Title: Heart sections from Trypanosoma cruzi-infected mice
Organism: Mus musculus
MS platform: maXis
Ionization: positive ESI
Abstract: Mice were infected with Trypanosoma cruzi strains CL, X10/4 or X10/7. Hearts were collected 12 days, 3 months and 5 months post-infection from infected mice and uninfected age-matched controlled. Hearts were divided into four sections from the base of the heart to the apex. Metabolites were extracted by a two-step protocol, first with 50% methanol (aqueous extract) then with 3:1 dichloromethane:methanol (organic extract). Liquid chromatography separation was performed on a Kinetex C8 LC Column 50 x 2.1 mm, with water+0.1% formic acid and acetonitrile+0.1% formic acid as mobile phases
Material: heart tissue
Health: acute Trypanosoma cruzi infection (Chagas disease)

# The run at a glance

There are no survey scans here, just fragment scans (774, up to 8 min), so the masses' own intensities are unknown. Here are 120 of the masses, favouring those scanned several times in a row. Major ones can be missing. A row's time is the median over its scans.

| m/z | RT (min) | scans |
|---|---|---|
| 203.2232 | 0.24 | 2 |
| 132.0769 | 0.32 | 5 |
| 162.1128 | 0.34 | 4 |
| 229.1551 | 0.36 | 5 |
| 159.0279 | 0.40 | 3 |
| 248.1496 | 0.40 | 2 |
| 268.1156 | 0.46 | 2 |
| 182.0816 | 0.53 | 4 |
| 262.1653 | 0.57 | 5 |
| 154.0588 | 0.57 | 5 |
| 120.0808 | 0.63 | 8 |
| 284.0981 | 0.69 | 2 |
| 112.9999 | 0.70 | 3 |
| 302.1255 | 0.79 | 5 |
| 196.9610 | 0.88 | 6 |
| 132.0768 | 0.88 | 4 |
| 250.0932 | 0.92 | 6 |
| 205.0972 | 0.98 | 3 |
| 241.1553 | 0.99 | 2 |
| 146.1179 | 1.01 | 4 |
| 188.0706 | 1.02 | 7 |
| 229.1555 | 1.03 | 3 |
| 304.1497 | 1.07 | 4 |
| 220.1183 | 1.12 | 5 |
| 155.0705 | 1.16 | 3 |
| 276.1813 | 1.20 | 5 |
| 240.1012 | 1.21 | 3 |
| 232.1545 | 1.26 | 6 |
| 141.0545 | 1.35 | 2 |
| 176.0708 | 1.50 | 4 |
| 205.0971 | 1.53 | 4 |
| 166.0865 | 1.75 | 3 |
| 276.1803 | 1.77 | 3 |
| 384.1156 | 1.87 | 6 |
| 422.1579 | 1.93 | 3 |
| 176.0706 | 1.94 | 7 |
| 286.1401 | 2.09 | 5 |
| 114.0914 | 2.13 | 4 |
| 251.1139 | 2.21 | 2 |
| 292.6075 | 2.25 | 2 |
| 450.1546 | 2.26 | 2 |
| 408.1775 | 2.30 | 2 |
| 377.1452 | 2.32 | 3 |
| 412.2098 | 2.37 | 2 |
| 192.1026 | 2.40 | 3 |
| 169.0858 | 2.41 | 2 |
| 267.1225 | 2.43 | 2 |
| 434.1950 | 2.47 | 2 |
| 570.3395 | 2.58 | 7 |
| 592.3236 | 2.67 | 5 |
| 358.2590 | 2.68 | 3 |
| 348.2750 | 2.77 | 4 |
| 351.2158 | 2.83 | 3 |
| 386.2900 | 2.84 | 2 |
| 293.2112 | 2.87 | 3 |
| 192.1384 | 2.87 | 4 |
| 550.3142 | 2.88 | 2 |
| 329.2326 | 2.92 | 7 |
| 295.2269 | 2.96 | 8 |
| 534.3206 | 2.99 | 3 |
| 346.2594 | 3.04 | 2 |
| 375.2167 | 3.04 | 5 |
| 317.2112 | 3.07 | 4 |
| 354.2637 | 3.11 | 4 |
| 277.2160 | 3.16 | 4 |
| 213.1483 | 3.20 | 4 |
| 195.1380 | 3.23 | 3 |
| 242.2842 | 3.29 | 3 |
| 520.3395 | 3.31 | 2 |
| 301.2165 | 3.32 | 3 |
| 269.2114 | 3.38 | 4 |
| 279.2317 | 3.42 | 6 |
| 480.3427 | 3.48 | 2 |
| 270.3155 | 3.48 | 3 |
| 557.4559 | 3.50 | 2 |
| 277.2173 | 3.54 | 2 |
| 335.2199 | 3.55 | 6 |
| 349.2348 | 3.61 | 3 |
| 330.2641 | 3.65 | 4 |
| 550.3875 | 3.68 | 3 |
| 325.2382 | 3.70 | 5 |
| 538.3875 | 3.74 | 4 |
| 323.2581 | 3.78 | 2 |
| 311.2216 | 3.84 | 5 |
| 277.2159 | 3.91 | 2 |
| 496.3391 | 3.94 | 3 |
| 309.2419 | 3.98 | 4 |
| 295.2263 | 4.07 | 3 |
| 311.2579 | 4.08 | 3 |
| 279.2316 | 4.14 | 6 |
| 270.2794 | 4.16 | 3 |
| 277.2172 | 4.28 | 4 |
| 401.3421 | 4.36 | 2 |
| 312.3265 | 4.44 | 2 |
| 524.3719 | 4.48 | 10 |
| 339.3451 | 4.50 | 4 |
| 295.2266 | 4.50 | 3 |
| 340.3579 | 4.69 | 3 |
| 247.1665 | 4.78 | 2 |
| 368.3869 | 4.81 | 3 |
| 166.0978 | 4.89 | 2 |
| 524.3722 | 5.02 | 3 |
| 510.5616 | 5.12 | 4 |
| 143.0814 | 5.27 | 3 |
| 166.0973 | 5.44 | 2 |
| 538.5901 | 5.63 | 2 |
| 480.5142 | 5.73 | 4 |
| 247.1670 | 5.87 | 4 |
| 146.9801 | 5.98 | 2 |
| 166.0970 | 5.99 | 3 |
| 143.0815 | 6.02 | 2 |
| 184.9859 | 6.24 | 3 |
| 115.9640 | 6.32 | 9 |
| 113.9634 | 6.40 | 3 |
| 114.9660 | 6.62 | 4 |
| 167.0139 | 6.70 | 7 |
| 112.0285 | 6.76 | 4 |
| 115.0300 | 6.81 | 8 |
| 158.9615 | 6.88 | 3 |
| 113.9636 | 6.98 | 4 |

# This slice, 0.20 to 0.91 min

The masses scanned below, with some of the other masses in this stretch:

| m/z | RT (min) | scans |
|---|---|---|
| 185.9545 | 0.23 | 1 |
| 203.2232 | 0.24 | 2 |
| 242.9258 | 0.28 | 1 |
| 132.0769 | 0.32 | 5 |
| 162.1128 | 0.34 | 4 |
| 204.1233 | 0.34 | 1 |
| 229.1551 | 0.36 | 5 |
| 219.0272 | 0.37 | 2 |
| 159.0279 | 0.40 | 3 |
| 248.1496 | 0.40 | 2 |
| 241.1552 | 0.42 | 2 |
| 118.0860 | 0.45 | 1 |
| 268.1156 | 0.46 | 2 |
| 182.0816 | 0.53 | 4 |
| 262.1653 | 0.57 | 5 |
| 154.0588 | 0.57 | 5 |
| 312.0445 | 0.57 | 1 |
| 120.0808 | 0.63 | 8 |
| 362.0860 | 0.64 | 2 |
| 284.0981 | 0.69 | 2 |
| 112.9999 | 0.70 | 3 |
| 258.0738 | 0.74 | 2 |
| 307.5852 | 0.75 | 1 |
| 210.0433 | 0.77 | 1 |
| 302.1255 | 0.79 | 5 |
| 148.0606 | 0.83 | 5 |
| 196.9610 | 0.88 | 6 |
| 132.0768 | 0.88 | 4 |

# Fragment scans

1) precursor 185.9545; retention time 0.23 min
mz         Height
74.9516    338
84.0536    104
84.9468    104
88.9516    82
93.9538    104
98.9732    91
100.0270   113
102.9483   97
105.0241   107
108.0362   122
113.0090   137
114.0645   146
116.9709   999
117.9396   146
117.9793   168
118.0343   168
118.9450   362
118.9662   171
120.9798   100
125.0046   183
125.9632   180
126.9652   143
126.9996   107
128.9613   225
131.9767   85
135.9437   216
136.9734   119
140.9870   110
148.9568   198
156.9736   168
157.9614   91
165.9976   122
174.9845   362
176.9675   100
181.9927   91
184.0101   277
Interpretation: Reads as inorganic or metal-containing ion. (p = 0.65)

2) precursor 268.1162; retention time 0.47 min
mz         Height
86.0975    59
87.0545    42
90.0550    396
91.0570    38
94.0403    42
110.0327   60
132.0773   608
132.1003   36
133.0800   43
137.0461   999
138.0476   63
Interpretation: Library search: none. Tentative formulas, best first: C13H18NO5+ 0.30. By mass alone: 90.0550 C3H8NO2+.

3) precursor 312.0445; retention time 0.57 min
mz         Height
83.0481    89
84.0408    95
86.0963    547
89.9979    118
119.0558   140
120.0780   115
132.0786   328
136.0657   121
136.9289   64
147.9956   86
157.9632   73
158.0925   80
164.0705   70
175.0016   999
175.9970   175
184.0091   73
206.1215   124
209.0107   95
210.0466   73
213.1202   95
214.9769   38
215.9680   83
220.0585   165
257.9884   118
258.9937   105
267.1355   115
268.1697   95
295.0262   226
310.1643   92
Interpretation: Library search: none. Tentative formulas, best first: C13H15NO4PS+ 0.18. By mass alone: 86.0963 C5H12N+. Often a marker: 86.0963 (leucine or isoleucine immonium); isomers are possible.

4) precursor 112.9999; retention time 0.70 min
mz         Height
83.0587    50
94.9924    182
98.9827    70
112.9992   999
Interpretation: Composition CH6O4P+; not identified further. This scan alone may not settle the call.

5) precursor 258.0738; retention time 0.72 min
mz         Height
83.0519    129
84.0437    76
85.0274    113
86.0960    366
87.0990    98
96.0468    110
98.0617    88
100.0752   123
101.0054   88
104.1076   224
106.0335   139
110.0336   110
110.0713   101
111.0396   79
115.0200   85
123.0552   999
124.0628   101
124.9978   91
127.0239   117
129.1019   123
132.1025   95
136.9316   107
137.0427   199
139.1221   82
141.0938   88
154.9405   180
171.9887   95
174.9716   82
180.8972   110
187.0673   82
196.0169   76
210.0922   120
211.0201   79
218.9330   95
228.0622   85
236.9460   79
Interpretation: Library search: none. Formula: undetermined. By mass alone: 132.1025 C6H14NO2+, 123.0552 C6H7N2O+, 104.1076 C5H14NO+, 86.0960 C5H12N+, 85.0274 C4H5O2+, 84.0437 C4H6NO+. Often a marker: 104.1076 (choline), 86.0960 (leucine or isoleucine immonium); isomers are possible.

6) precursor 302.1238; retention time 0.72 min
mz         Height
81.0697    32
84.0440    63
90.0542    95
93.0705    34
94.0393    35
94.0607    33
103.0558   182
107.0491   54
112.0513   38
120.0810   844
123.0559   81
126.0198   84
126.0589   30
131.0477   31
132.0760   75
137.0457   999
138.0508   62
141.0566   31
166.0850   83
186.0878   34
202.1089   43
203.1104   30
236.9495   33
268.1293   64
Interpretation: Tentative composition C14H16N5O3+. This scan alone may not settle the call. (p = 0.77).
Peaks:
- 202.1089 = C10H12N5+
- 166.0850 = C9H12NO2+
- 137.0457 = C5H5N4O+
- 132.0760 = C4H10N3O2+
- 123.0559 = C6H7N2O+
- 120.0810 = C8H10N+
- 107.0491 = C7H7O+
- 90.0542 = C3H8NO2+
- 84.0440 = C4H6NO+

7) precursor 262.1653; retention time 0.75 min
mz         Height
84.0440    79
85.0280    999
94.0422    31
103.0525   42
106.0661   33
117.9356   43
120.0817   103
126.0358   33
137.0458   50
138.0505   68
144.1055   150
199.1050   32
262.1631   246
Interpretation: Tentative composition C12H24NO5+. (p = 0.55).
Peaks:
- 262.1631 = precursor
- 85.0280 = C4H5O2+
- 84.0440 = C4H6NO+

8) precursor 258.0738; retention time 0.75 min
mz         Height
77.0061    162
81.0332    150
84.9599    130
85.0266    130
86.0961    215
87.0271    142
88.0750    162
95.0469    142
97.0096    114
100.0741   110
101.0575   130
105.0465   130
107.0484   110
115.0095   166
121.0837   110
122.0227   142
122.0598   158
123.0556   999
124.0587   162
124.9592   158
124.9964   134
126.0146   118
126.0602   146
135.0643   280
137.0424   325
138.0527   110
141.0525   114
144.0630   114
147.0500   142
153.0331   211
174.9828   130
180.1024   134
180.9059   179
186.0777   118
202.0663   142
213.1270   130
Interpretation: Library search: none. Formula: undetermined. By mass alone: 88.0750 C4H10NO+, 86.0961 C5H12N+. Often a marker: 86.0961 (leucine or isoleucine immonium); isomers are possible.

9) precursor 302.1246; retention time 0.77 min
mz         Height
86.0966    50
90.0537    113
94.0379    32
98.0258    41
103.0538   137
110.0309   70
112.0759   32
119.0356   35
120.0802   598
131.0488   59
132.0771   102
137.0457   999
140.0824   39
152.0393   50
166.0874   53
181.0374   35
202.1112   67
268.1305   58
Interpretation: Tentative composition C14H16N5O3+. (p = 0.80).
Peaks:
- 137.0457 = C5H5N4O+
- 132.0771 = C4H10N3O2+
- 131.0488 = C9H7O+
- 120.0802 = C8H10N+
- 103.0538 = C8H7+

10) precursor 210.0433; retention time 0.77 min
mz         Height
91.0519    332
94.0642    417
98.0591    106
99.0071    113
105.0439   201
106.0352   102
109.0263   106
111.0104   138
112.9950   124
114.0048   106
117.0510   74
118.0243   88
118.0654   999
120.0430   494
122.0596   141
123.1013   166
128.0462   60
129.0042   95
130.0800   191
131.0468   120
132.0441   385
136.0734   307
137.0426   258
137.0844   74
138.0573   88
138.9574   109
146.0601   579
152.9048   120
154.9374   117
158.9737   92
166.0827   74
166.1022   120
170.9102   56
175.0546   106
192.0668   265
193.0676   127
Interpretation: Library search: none. Formula: undetermined. By mass alone: 118.0654 C8H8N+, 105.0439 C6H5N2+, 94.0642 C6H8N+.

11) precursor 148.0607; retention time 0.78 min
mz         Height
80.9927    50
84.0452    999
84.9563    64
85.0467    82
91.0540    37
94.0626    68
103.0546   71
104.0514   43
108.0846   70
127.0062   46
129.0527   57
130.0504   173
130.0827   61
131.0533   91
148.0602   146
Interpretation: Likely glutamic acid, NC(CCC(=O)O)C(=O)O (C5H9NO4, [M+H]+). This scan alone may not settle the call. (p = 0.87).
Peaks:
- 148.0602 = precursor
- 130.0504 = C5H8NO3+
- 84.0452 = C4H6NO+
Possible structures for C5H9NO4 [M+H]+ (probability):
- glutamic acid, NC(CCC(=O)O)C(=O)O: 0.87
- not listed: 0.13

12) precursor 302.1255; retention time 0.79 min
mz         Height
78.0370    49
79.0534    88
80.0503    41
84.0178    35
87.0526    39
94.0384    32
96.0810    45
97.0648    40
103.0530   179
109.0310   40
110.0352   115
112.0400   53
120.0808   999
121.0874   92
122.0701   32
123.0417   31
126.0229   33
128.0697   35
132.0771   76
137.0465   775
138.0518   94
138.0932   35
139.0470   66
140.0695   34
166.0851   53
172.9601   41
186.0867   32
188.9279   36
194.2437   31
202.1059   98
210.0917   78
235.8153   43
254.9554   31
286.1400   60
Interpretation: Tentative composition C14H16N5O3+. This scan alone may not settle the call. (p = 0.78).
Peaks:
- 166.0851 = C9H12NO2+
- 137.0465 = C7H7NO2+•
- 132.0771 = C4H10N3O2+
- 120.0808 = C8H10N+
- 112.0400 = C5H6NO2+
- 110.0352 = C4H4N3O+
- 97.0648 = C6H9O+
- 96.0810 = C6H10N+
- 80.0503 = C5H6N+
- 79.0534 = C6H7+

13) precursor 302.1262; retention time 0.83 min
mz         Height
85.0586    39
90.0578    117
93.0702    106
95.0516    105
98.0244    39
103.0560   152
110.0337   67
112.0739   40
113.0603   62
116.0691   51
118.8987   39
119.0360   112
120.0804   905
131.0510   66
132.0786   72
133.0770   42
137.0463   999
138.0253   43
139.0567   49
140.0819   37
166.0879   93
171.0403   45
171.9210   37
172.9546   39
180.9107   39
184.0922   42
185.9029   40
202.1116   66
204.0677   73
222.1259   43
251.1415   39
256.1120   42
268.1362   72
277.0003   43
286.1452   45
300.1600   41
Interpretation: Tentative composition C14H16N5O3+. This scan alone may not settle the call. (p = 0.70).
Peaks:
- 137.0463 = C5H5N4O+
- 120.0804 = C8H10N+
- 119.0360 = C7H5NO+•
- 113.0603 = C6H9O2+
- 110.0337 = C4H4N3O+
- 93.0702 = C7H9+

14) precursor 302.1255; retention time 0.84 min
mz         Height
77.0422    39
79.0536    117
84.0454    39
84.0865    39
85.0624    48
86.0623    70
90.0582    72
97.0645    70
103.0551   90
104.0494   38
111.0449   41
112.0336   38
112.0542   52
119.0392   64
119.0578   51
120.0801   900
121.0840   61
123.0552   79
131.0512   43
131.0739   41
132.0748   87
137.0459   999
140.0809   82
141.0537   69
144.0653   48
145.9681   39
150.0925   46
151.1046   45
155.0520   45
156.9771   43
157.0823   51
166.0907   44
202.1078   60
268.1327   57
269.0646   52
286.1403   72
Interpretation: Tentative composition C14H16N5O3+. This scan alone may not settle the call. (p = 0.72).
Peaks:
- 202.1078 = C10H12N5+
- 144.0653 = C6H10NO3+
- 141.0537 = C7H9O3+
- 140.0809 = C6H10N3O+
- 137.0459 = C5H5N4O+
- 123.0552 = C6H7N2O+
- 120.0801 = C8H10N+
- 97.0645 = C6H9O+
- 79.0536 = C6H7+

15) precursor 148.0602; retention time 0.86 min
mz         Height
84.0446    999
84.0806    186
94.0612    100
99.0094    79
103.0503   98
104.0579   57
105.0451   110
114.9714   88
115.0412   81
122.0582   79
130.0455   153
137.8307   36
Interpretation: Ion C5H10NO4+, likely [M+H]+ of C5H9NO4; structure open. (p = 0.82). Likely class: Carboxylic acids and derivatives. This scan alone may not settle the call.
Peaks:
- 84.0446 = C4H6NO+
Possible structures for C5H9NO4 [M+H]+ (probability):
- glutamic acid, NC(CCC(=O)O)C(=O)O: 0.35
- 4-Hydroxyglutamate semialdehyde, NC(CC(O)C=O)C(=O)O: 0.05
- not listed: 0.60

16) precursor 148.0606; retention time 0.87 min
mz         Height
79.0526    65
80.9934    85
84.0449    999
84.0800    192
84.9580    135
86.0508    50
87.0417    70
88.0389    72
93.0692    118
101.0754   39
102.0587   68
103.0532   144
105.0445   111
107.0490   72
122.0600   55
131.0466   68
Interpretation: Ion C5H10NO4+, likely [M+H]+ of C5H9NO4; structure open. (p = 0.90).
Peaks:
- 88.0389 = C3H6NO2+
- 84.0449 = C4H6NO+
Possible structures for C5H9NO4 [M+H]+ (probability):
- glutamic acid, NC(CCC(=O)O)C(=O)O: 0.33
- 4-Hydroxyglutamate semialdehyde, NC(CC(O)C=O)C(=O)O: 0.06
- 2-Oxo-4-hydroxy-5-aminovalerate, NCC(O)CC(=O)C(=O)O: 0.03
- not listed: 0.58

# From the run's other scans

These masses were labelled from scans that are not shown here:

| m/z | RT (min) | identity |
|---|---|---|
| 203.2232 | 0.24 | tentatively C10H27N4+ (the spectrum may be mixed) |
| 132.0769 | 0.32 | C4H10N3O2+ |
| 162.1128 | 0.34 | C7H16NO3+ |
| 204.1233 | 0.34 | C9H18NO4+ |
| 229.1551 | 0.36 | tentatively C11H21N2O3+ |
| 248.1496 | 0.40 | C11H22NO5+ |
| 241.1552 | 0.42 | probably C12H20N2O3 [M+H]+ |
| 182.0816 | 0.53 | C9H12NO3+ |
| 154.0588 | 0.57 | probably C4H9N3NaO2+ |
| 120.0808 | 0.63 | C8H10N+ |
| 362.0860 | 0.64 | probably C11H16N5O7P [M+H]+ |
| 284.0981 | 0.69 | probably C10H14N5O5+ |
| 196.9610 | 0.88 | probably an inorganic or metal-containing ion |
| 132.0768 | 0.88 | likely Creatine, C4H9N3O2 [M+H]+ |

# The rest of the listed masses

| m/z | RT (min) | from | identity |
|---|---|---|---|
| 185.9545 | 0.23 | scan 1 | probably an inorganic or metal-containing ion |
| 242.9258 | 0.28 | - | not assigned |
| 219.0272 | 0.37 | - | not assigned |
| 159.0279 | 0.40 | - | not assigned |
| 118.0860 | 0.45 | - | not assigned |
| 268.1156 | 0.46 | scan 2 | not assigned |
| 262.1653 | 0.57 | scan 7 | tentatively C12H24NO5+ |
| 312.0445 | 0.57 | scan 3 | not assigned |
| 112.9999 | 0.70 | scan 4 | probably CH6O4P+ |
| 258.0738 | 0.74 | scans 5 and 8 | not assigned |
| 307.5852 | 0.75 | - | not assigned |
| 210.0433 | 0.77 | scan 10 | not assigned |
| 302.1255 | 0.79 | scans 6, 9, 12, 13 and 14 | tentatively C14H16N5O3+ |
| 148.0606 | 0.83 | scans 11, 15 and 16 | likely glutamic acid, C5H9NO4 [M+H]+ |